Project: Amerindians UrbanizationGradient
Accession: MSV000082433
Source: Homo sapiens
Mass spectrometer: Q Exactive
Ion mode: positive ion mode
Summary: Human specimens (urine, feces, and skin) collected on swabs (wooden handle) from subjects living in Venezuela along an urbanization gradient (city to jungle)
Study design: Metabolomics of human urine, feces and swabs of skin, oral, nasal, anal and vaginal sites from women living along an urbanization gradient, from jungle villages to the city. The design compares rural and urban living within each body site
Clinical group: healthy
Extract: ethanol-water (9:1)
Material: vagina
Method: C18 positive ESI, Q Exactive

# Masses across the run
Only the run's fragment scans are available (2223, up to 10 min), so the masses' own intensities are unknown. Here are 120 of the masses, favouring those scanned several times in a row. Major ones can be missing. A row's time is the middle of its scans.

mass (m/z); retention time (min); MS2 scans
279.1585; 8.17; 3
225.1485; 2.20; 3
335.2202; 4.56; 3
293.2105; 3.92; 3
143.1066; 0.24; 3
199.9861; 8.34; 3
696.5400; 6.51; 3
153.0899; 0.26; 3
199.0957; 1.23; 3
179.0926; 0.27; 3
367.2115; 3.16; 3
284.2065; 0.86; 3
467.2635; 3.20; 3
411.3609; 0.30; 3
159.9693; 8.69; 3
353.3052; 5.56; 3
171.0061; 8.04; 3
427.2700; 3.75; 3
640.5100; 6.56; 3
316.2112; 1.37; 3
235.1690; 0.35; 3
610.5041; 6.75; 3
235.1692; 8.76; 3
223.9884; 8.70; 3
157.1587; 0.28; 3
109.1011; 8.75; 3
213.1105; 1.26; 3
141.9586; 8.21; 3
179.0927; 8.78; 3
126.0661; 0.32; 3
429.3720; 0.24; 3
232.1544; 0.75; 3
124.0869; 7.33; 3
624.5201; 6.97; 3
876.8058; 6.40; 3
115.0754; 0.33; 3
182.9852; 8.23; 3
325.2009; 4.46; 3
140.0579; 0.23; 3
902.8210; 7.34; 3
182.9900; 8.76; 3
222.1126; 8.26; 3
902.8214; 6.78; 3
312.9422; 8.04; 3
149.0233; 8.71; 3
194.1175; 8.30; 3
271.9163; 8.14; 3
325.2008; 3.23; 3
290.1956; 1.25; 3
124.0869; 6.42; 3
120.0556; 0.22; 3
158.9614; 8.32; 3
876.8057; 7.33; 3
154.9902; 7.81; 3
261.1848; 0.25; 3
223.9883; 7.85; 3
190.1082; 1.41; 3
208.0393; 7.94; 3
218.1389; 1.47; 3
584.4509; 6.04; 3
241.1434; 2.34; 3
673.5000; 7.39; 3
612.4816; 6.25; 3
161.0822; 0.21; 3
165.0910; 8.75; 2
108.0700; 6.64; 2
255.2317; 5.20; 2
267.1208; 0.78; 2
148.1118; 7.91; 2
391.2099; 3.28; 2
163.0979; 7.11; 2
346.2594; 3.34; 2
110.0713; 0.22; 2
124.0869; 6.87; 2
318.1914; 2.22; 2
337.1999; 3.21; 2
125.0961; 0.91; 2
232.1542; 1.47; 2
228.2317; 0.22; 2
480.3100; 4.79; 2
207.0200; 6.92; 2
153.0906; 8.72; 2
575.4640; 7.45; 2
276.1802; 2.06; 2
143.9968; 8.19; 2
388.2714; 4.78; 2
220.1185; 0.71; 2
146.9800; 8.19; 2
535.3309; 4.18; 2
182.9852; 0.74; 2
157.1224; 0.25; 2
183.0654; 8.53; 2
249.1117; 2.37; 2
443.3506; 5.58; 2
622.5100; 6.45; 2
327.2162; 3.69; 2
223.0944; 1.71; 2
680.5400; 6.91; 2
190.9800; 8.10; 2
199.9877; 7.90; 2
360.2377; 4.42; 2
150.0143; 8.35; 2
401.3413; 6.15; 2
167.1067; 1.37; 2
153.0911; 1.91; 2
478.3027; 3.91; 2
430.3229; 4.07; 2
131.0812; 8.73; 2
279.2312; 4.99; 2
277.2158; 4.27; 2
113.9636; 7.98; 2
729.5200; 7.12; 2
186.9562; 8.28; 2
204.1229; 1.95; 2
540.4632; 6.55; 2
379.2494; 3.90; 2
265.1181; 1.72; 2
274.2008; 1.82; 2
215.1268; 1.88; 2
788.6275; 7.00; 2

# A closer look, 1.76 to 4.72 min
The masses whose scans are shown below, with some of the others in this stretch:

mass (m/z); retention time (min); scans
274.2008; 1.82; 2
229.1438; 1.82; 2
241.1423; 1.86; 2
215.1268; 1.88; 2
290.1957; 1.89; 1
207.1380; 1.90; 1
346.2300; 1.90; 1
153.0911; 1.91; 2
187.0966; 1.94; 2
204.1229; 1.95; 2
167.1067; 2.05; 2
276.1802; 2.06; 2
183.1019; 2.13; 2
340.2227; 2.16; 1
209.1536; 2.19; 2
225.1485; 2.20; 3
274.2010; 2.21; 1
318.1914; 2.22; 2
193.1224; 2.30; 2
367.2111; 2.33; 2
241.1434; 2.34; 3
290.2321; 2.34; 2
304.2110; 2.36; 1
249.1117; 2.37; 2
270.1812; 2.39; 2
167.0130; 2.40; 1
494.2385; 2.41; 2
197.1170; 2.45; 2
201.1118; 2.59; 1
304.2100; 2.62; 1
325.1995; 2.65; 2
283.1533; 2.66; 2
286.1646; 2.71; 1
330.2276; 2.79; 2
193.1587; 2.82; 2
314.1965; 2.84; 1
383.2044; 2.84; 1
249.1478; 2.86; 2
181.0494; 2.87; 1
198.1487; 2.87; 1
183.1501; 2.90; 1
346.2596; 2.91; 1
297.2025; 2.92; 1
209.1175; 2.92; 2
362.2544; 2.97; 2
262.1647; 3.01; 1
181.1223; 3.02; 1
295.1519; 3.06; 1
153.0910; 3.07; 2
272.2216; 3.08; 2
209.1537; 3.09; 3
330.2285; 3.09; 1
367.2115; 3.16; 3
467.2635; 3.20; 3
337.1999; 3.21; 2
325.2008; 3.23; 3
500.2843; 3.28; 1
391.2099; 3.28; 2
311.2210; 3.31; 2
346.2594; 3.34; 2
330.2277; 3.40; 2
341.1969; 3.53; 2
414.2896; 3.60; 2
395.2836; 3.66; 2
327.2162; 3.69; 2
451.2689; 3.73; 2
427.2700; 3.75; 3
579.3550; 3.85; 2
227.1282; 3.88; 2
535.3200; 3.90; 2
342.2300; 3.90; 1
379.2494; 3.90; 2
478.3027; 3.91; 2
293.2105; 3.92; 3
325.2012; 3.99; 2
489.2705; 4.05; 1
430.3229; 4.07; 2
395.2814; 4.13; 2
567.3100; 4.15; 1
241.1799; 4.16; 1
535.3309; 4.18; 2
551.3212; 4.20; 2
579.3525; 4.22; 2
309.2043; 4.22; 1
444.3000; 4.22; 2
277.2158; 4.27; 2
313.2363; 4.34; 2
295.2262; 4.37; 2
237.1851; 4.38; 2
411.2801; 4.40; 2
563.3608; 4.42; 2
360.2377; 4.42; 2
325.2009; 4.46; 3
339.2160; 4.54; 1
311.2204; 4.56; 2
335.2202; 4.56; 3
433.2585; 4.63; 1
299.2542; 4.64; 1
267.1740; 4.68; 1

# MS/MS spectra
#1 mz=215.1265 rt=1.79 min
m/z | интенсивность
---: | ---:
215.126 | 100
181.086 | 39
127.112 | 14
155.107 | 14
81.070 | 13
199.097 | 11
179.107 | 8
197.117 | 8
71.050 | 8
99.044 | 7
Tentative formulas, best first: C11H19O4+, score 0.81. Under C11H19O4+: peaks explained: 199.097 C10H15O4+, 197.117 C11H17O3+, 181.086 C10H13O3+, 179.107 C11H15O2+, 155.107 C9H15O2+, 127.112 C8H15O+, 99.044 C5H7O2+, 81.070 C6H9+, 71.050 C4H7O+. Precursor loses H2O to 197.117, C2H4O2 to 155.107.

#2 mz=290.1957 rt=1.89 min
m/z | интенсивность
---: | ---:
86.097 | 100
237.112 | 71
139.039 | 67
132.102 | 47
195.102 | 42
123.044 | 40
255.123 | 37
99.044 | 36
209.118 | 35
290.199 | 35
Tentative composition C14H28NO5+. A better scan would help confirm this. (p = 0.75).
Assigned peaks: 290.199 C14H28NO5+ (precursor); 209.118 C12H17O3+; 195.102 C11H15O3+; 139.039 C7H7O3+; 132.102 C6H14NO2+; 123.044 C7H7O2+; 99.044 C5H7O2+; 86.097 C5H12N+

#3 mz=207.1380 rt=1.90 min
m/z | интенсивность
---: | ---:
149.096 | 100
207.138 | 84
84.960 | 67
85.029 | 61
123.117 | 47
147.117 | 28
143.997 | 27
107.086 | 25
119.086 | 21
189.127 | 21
Likely formula C13H18O2 ([M+H]+, ion C13H19O2+). (p = 0.87).
Assigned peaks: 207.138 C13H19O2+ (precursor); 189.127 C13H17O+ loss of H2O; 149.096 C10H13O+ loss of C3H6O; 147.117 C11H15+ loss of C2H4O2; 123.117 C9H15+ loss of C4H4O2; 119.086 C9H11+ loss of C4H8O2; 107.086 C8H11+; 85.029 C4H5O2+

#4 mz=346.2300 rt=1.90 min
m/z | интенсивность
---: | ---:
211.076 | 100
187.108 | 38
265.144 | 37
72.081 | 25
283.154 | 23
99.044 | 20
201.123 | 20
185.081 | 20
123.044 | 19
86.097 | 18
By mass alone: 86.097 C5H12N+, 72.081 C4H10N+. Possible markers: 86.097 (leucine or isoleucine immonium).

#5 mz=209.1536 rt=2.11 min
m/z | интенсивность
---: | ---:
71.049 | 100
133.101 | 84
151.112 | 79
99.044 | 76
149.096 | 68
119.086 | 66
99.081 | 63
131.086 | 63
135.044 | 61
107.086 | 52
Likely formula C13H20O2 ([M+H]+, ion C13H21O2+). (p = 0.77).
Possible structures for C13H20O2 [M+H]+ (probability): CC(=O)C=CC12OC1(C)CCCC2(C)C 0.09; 3,5,5-trimethyl-4-(3-oxobutyl)cyclohex-2-en-1-one, CC(=O)CCC1C(C)=CC(=O)CC1(C)C 0.09; other 0.82
Assigned peaks: 151.112 C10H15O+ loss of C3H6O; 149.096 C10H13O+ loss of C3H8O; 131.086 C10H11+; 119.086 C9H11+ loss of C4H10O2; 107.086 C8H11+; 99.081 C6H11O+; 99.044 C5H7O2+; 71.049 C4H7O+

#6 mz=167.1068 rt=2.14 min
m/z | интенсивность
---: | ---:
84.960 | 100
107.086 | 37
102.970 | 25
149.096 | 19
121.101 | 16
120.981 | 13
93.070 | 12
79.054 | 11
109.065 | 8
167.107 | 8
Likely formula C10H14O2 ([M+H]+, ion C10H15O2+). Some main peaks are unassigned, so the spectrum may be mixed.

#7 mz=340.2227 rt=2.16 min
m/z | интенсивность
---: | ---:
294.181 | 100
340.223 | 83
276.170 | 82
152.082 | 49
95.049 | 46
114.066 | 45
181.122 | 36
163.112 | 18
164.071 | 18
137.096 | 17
Formula C17H29N3O4 ([M+H]+), rings plus double bonds: 5. No structure assigned.
Assigned peaks: 340.223 C17H30N3O4+ (precursor); 294.181 C15H24N3O3+ loss of C2H6O; 276.170 C15H22N3O2+; 181.122 C11H17O2+; 164.071 C9H10NO2+; 163.112 C11H15O+; 152.082 C7H10N3O+; 137.096 C9H13O+; 114.066 C4H8N3O+; 95.049 C6H7O+

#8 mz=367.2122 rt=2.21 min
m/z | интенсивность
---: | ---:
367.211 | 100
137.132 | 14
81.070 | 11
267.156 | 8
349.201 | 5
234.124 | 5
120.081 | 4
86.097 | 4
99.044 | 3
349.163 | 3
Precursor loses H2O to 349.201. By mass alone: 137.132 C10H17+, 120.081 C8H10N+, 86.097 C5H12N+, 81.070 C6H9+. Possible markers: 120.081 (phenylalanine immonium), 86.097 (leucine or isoleucine immonium).

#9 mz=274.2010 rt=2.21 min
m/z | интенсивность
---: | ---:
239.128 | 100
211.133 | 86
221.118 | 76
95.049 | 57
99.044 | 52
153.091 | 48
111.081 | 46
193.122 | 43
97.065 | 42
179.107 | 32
Likely formula C14H27NO4 ([M+H]+, ion C14H28NO4+). A better scan would help confirm this. (p = 0.76).
Assigned peaks: 211.133 C12H19O3+; 193.122 C12H17O2+; 179.107 C11H15O2+; 111.081 C7H11O+; 99.044 C5H7O2+; 97.065 C6H9O+; 95.049 C6H7O+

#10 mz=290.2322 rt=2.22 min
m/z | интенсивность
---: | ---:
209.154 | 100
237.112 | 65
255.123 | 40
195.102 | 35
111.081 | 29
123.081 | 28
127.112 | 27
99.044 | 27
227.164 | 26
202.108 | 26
Tentative composition C15H32NO4+. (p = 0.61).
Assigned peaks: 227.164 C13H23O3+; 209.154 C13H21O2+; 127.112 C8H15O+; 111.081 C7H11O+; 99.044 C5H7O2+

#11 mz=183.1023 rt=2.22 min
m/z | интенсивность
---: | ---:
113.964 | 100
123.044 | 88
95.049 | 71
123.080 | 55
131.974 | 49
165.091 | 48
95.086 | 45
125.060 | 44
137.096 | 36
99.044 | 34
Likely formula C10H14O3 ([M+H]+, ion C10H15O3+). (p = 0.78).
Assigned peaks: 165.091 C10H13O2+ loss of H2O; 137.096 C9H13O+ loss of CH2O2; 125.060 C7H9O2+ loss of C3H6O; 123.044 C7H7O2+ loss of C3H8O; 99.044 C5H7O2+ loss of C5H8O; 95.086 C7H11+ loss of C3H4O3; 95.049 C6H7O+ loss of C4H8O2

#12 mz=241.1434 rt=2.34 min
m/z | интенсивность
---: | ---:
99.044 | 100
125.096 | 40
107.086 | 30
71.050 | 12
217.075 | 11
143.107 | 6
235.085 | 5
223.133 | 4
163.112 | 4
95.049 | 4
Likely formula C13H20O4 ([M+H]+, ion C13H21O4+). (p = 0.84).
Possible structures for C13H20O4 [M+H]+ (probability): 6,6-dimethylundecane-2,5,7,10-tetrone, CC(=O)CCC(=O)C(C)(C)C(=O)CCC(C)=O (in silico) 0.13; tridecane-2,5,9,12-tetrone, CC(=O)CCC(=O)CCCC(=O)CCC(C)=O 0.08; CC12CCC3(OO1)C(C)(C)CCC(=O)C3(C)O2 0.03; other 0.76
Assigned peaks: 223.133 C13H19O3+ loss of H2O; 163.112 C11H15O+ loss of C2H6O3; 143.107 C8H15O2+ loss of C5H6O2; 107.086 C8H11+; 99.044 C5H7O2+; 71.050 C4H7O+

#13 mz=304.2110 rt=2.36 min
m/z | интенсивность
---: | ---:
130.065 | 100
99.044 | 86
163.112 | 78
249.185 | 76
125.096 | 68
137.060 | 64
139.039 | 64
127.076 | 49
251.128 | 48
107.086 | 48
A weak lead: CAR 8:0;O, C15H29NO5, [M+H]+. A better scan would help confirm this. (p = 0.70).
Assigned peaks: 163.112 C11H15O+; 139.039 C7H7O3+; 137.060 C8H9O2+; 130.065 C9H8N+; 127.076 C7H11O2+; 107.086 C8H11+; 99.044 C5H7O2+

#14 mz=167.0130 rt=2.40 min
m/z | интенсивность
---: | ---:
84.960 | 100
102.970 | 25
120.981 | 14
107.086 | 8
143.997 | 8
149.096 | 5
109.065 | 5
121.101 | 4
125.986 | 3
Likely inorganic or metal-containing ion. (p = 0.80)

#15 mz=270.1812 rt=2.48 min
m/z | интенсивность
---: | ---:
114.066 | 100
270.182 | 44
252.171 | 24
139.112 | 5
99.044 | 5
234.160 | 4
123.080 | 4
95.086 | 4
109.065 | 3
Likely formula C13H23N3O3 ([M+H]+, ion C13H24N3O3+). (p = 0.76).
Assigned peaks: 270.182 C13H24N3O3+ (precursor); 252.171 C13H22N3O2+ loss of H2O; 234.160 C13H20N3O+ loss of 2 H2O; 139.112 C9H15O+; 114.066 C4H8N3O+; 99.044 C5H7O2+

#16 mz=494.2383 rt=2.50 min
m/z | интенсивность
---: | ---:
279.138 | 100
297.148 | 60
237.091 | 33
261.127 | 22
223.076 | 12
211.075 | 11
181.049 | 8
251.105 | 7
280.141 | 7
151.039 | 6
Composition C25H36NO9+; not identified further. (p = 1.00).
Assigned peaks: 297.148 C19H21O3+; 261.127 C19H17O+; 237.091 C16H13O2+; 223.076 C15H11O2+; 211.075 C14H11O2+; 181.049 C9H9O4+; 151.039 C8H7O3+

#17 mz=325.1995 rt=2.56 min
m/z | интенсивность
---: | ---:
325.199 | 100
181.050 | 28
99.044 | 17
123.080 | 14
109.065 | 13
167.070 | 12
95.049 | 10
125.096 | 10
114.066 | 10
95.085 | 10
Tentative formulas, best first: C18H29O5+, score 0.73. Under C18H29O5+: peaks explained: 181.050 C9H9O4+, 167.070 C9H11O3+, 109.065 C7H9O+, 99.044 C5H7O2+, 95.085 C7H11+, 95.049 C6H7O+.

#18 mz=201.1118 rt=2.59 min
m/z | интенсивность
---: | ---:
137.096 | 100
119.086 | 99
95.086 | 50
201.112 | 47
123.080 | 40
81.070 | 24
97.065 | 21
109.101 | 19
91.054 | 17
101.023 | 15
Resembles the [M+H]+ spectrum of FA 12:2;O2 (m/z 229.1434); the precursor differs by -C2H4. (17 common, 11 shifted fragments) Likely C10H16O4, observed as [M+H]+. The formula is firmer than the structure.
Assigned peaks: 201.112 C10H17O4+ (precursor); 137.096 C9H13O+ loss of CH2O2 + H2O; 119.086 C9H11+; 109.101 C8H13+ loss of C2H4O4; 97.065 C6H9O+; 95.086 C7H11+; 91.054 C7H7+; 81.070 C6H9+

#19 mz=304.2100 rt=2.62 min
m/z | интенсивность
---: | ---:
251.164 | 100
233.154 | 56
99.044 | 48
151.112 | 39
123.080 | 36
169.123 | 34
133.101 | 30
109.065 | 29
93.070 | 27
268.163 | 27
Likely formula C15H26O5 ([M+NH4]+, ion C15H30NO5+). (p = 0.91).
Assigned peaks: 251.164 C15H23O3+ loss of 2 H2O + NH3; 233.154 C15H21O2+; 169.123 C10H17O2+; 151.112 C10H15O+; 109.065 C7H9O+; 99.044 C5H7O2+; 93.070 C7H9+

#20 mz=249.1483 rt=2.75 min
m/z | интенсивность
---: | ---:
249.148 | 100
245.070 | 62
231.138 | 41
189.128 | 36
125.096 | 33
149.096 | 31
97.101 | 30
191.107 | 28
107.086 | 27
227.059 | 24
Composition C15H21O3+; not identified further. (p = 0.95).
Assigned peaks: 249.148 C15H21O3+ (precursor); 231.138 C15H19O2+ loss of H2O; 191.107 C12H15O2+ loss of C3H6O; 189.128 C13H17O+ loss of C2H4O2; 149.096 C10H13O+; 107.086 C8H11+; 97.101 C7H13+

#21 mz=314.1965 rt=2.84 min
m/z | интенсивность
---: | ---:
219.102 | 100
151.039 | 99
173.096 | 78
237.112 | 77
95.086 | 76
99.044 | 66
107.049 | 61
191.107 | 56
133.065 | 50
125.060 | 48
Likely formula C16H24O5 ([M+NH4]+, ion C16H28NO5+). (p = 0.77).
Assigned peaks: 237.112 C13H17O4+; 219.102 C13H15O3+; 151.039 C8H7O3+; 133.065 C9H9O+; 125.060 C7H9O2+; 107.049 C7H7O+; 99.044 C5H7O2+; 95.086 C7H11+

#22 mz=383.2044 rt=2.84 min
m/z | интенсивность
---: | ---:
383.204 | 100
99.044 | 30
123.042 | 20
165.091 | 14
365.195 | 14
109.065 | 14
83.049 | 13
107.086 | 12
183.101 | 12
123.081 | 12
Tentative composition C20H31O7+. A better scan would help confirm this. (p = 0.70).
Assigned peaks: 383.204 C20H31O7+ (precursor); 365.195 C20H29O6+ loss of H2O; 183.101 C10H15O3+; 165.091 C10H13O2+; 109.065 C7H9O+; 107.086 C8H11+; 99.044 C5H7O2+; 83.049 C5H7O+

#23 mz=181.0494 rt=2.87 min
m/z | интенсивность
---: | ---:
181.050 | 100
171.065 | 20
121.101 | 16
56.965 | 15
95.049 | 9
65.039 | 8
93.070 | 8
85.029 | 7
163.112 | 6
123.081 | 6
Composition C9H9O4+; not identified further. A better scan would help confirm this.

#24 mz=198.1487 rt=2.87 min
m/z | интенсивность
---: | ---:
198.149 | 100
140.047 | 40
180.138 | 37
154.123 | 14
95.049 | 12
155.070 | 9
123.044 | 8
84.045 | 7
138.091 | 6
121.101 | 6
Composition C11H20NO2+; not identified further. (p = 0.93).
Assigned peaks: 198.149 C11H20NO2+ (precursor); 180.138 C11H18NO+ loss of H2O; 154.123 C9H16NO+ loss of C2H4O; 138.091 C8H12NO+ loss of C3H8O; 95.049 C6H7O+; 84.045 C4H6NO+

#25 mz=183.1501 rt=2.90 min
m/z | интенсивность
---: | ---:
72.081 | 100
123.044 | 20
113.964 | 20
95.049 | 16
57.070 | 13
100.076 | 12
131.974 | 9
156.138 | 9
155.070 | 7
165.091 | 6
Tentative composition C10H19N2O+. (p = 0.89).
Assigned peaks: 156.138 C9H18NO+ loss of HCN; 100.076 C5H10NO+ loss of C5H9N; 95.049 C6H7O+ loss of C4H12N2; 72.081 C4H10N+; 57.070 C4H9+

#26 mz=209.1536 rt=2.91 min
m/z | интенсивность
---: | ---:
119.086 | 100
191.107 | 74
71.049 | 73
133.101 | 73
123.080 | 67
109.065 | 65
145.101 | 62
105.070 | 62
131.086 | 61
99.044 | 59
Likely formula C13H20O2 ([M+H]+, ion C13H21O2+). (p = 0.81).
Possible structures for C13H20O2 [M+H]+ (probability): CC(=O)C=CC12OC1(C)CCCC2(C)C 0.07; CC(=O)C=CC1C(C)=CC(O)CC1(C)C 0.04; CC(=O)C=CC1C(C)=CCC(O)C1(C)C 0.03; other 0.86
Assigned peaks: 145.101 C11H13+; 131.086 C10H11+; 119.086 C9H11+ loss of C4H10O2; 109.065 C7H9O+; 105.070 C8H9+; 99.044 C5H7O2+; 71.049 C4H7O+

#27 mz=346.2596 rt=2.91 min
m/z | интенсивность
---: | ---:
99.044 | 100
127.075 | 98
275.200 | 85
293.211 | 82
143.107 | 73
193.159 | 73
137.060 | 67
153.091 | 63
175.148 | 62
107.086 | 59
Likely formula C18H32O5 ([M+NH4]+, ion C18H36NO5+). (p = 0.88).
Assigned peaks: 293.211 C18H29O3+ loss of 2 H2O + NH3; 275.200 C18H27O2+; 175.148 C13H19+; 153.091 C9H13O2+; 143.107 C8H15O2+; 137.060 C8H9O2+; 127.075 C7H11O2+; 107.086 C8H11+; 99.044 C5H7O2+

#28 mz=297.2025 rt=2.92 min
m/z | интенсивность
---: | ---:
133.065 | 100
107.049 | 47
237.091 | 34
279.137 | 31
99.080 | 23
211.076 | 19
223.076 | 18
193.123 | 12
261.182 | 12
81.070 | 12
Precursor loses 2 H2O to 261.182. By mass alone: 81.070 C6H9+.

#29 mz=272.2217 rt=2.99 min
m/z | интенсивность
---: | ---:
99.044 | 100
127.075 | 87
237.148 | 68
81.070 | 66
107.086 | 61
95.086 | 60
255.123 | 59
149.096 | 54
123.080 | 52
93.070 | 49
Likely formula C15H26O3 ([M+NH4]+, ion C15H30NO3+). (p = 0.78).
Assigned peaks: 149.096 C10H13O+; 127.075 C7H11O2+; 107.086 C8H11+; 99.044 C5H7O2+; 95.086 C7H11+; 93.070 C7H9+; 81.070 C6H9+

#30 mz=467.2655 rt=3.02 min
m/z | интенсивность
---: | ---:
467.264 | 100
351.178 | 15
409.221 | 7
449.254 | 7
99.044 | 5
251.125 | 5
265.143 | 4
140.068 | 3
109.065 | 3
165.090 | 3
Precursor loses H2O to 449.254.

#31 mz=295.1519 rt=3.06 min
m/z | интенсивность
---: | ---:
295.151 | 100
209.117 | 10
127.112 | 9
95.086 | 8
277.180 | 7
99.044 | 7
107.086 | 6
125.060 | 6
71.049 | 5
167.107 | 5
Composition C14H24NaO5+; not identified further. This ion alone may not settle the call. (p = 0.98).
Assigned peaks: 295.151 C14H24NaO5+ (precursor); 209.117 C12H17O3+; 167.107 C10H15O2+; 127.112 C8H15O+; 125.060 C7H9O2+; 107.086 C8H11+; 99.044 C5H7O2+; 95.086 C7H11+; 71.049 C4H7O+

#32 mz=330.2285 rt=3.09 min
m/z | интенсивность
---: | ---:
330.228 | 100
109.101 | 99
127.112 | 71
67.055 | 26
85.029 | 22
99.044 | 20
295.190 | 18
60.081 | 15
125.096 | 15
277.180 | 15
Tentative composition C17H32NO5+. (p = 0.59).
Assigned peaks: 330.228 C17H32NO5+ (precursor); 295.190 C17H27O4+ loss of H2O + NH3; 277.180 C17H25O3+ loss of 2 H2O + NH3; 127.112 C8H15O+; 109.101 C8H13+; 99.044 C5H7O2+; 85.029 C4H5O2+; 67.055 C5H7+; 60.081 C3H10N+

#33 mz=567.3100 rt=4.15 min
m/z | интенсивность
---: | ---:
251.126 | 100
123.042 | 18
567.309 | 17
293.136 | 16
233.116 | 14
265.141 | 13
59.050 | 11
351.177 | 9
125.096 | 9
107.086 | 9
Tentative composition C28H48NaO10+. This spectrum alone may not be enough to confirm it. (p = 0.56).
Assigned peaks: 567.309 C28H48NaO10+ (precursor); 351.177 C17H28NaO6+; 293.136 C14H22NaO5+; 265.141 C13H22NaO4+; 251.126 C12H20NaO4+; 233.116 C12H18NaO3+; 123.042 C5H8NaO2+; 107.086 C8H11+; 59.050 C3H7O+

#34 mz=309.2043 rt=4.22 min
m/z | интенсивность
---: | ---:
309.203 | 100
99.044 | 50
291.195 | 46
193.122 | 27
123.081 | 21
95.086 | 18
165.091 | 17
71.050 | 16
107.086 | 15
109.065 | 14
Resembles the [M+H-H2O]+ spectrum of FA 18:3;O2 (m/z 293.2111); the precursor differs by +O. (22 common, 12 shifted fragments) That gives C18H29O4+. The formula is firmer than the structure.
Assigned peaks: 309.203 C18H29O4+ (precursor); 291.195 C18H27O3+ loss of H2O; 193.122 C12H17O2+; 165.091 C10H13O2+; 109.065 C7H9O+; 107.086 C8H11+; 99.044 C5H7O2+; 95.086 C7H11+; 71.050 C4H7O+

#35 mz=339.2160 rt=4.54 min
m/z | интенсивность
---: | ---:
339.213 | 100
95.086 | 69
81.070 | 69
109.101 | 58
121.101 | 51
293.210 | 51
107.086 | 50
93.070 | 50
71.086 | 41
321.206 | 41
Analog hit: FA 18:3;O2 | [M+H-H2O]+ | delta +46.0055 | +CH2O2. (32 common, 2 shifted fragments) Ion formula C19H31O5+. The scaffold is a hypothesis.
Assigned peaks: 339.213 C19H31O5+ (precursor); 321.206 C19H29O4+ loss of H2O; 293.210 C18H29O3+ loss of CH2O2; 109.101 C8H13+; 107.086 C8H11+; 95.086 C7H11+; 93.070 C7H9+; 81.070 C6H9+

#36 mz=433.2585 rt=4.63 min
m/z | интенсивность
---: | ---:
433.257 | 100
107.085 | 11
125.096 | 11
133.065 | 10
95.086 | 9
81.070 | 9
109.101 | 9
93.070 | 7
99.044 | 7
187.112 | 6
Level 4: C25H36O6 | [M+H]+.
Assigned peaks: 433.257 C25H37O6+ (precursor); 187.112 C13H15O+; 133.065 C9H9O+; 109.101 C8H13+; 107.085 C8H11+; 99.044 C5H7O2+; 95.086 C7H11+; 93.070 C7H9+; 81.070 C6H9+

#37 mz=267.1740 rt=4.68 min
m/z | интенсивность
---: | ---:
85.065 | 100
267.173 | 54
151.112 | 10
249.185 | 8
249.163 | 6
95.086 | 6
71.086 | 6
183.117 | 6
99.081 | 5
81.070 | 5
Tentative composition C19H23O+. (p = 0.75).
Assigned peaks: 267.173 C19H23O+ (precursor); 249.163 C19H21+ loss of H2O; 183.117 C14H15+ loss of C5H8O; 151.112 C10H15O+; 99.081 C6H11O+; 95.086 C7H11+; 85.065 C5H9O+; 81.070 C6H9+; 71.086 C5H11+

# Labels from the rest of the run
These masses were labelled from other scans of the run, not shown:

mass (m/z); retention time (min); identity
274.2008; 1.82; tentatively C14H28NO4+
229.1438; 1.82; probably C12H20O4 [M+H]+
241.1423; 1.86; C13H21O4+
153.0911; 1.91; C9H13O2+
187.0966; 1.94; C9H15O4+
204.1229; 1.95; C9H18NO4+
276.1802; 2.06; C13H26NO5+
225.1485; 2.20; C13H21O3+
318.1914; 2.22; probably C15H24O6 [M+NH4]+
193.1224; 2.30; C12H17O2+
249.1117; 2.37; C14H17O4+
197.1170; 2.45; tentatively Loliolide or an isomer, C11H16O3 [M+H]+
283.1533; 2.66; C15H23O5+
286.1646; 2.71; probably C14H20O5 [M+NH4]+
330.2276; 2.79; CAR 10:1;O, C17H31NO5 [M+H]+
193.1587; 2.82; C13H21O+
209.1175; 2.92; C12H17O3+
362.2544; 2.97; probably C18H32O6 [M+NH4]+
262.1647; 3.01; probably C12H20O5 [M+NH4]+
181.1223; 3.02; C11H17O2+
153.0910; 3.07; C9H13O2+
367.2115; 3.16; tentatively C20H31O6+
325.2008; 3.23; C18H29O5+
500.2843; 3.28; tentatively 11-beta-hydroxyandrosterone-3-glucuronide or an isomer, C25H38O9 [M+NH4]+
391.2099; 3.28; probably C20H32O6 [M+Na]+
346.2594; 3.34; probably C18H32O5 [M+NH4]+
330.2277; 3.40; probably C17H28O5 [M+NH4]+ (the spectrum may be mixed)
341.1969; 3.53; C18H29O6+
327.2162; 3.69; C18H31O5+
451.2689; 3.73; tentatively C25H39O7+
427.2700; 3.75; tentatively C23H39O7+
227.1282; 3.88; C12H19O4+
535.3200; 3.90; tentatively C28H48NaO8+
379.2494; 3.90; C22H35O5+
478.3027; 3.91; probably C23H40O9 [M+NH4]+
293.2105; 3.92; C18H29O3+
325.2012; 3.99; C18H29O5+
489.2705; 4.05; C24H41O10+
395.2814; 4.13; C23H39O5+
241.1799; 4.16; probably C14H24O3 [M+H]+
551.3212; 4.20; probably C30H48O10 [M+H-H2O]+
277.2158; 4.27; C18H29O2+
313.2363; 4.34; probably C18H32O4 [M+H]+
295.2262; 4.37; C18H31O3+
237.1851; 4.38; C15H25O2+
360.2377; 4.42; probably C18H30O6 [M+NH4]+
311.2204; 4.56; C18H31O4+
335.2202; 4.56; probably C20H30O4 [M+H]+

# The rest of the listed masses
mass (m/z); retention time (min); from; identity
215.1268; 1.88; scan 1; unknown
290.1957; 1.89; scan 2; tentatively C14H28NO5+
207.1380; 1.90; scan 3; probably C13H18O2 [M+H]+
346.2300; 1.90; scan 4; unknown
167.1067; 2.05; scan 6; probably C10H14O2 [M+H]+ (the spectrum may be mixed)
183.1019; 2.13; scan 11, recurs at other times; probably C10H14O3 [M+H]+ (perhaps background, or a peak's tail)
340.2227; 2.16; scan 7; probably C17H29N3O4 [M+H]+
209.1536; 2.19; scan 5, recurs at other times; probably C13H20O2 [M+H]+ (perhaps background, or a peak's tail)
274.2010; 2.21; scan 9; probably C14H27NO4 [M+H]+
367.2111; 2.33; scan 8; unknown
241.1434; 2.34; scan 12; probably C13H20O4 [M+H]+
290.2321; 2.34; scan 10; tentatively C15H32NO4+
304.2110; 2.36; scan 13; tentatively CAR 8:0;O, C15H29NO5 [M+H]+
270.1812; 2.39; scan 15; probably C13H23N3O3 [M+H]+
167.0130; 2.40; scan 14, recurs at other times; probably an inorganic or metal-containing ion (perhaps background, or a peak's tail)
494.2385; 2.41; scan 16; C25H36NO9+
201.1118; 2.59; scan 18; probably C10H16O4 [M+H]+
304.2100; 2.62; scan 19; probably C15H26O5 [M+NH4]+
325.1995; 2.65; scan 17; unknown
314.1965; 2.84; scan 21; probably C16H24O5 [M+NH4]+
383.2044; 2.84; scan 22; tentatively C20H31O7+
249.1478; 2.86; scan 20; C15H21O3+
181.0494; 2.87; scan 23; probably C9H9O4+
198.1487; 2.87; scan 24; C11H20NO2+
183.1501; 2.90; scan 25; tentatively C10H19N2O+
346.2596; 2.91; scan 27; probably C18H32O5 [M+NH4]+
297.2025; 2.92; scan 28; unknown
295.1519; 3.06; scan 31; probably C14H24NaO5+
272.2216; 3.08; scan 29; probably C15H26O3 [M+NH4]+
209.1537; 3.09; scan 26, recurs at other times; probably C13H20O2 [M+H]+ (perhaps background, or a peak's tail)
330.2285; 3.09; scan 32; tentatively C17H32NO5+
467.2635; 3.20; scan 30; unknown
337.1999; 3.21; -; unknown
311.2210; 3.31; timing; probably [M+H-H2O]+ of the molecule that gives 346.2594 (C18H32O5)
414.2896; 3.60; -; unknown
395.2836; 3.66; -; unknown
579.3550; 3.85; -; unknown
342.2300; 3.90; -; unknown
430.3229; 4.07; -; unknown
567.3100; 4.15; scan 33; tentatively C28H48NaO10+
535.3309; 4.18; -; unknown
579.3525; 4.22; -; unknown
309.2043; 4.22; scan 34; C18H29O4+
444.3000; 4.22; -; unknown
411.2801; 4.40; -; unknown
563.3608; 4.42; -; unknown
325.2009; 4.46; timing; probably [M+H-H2O]+ of the molecule that gives 360.2377 (C18H30O6)
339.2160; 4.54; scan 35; C19H31O5+
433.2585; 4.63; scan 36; probably C25H36O6 [M+H]+
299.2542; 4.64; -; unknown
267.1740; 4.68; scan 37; tentatively C19H23O+

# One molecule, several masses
- At 3.34 min, 2 masses probably come from one molecule, C18H32O5: 346.2594 [M+NH4]+ and 311.2210 [M+H-H2O]+.
- At 4.42 min, 2 masses probably come from one molecule, C18H30O6: 360.2377 [M+NH4]+ and 325.2009 [M+H-H2O]+.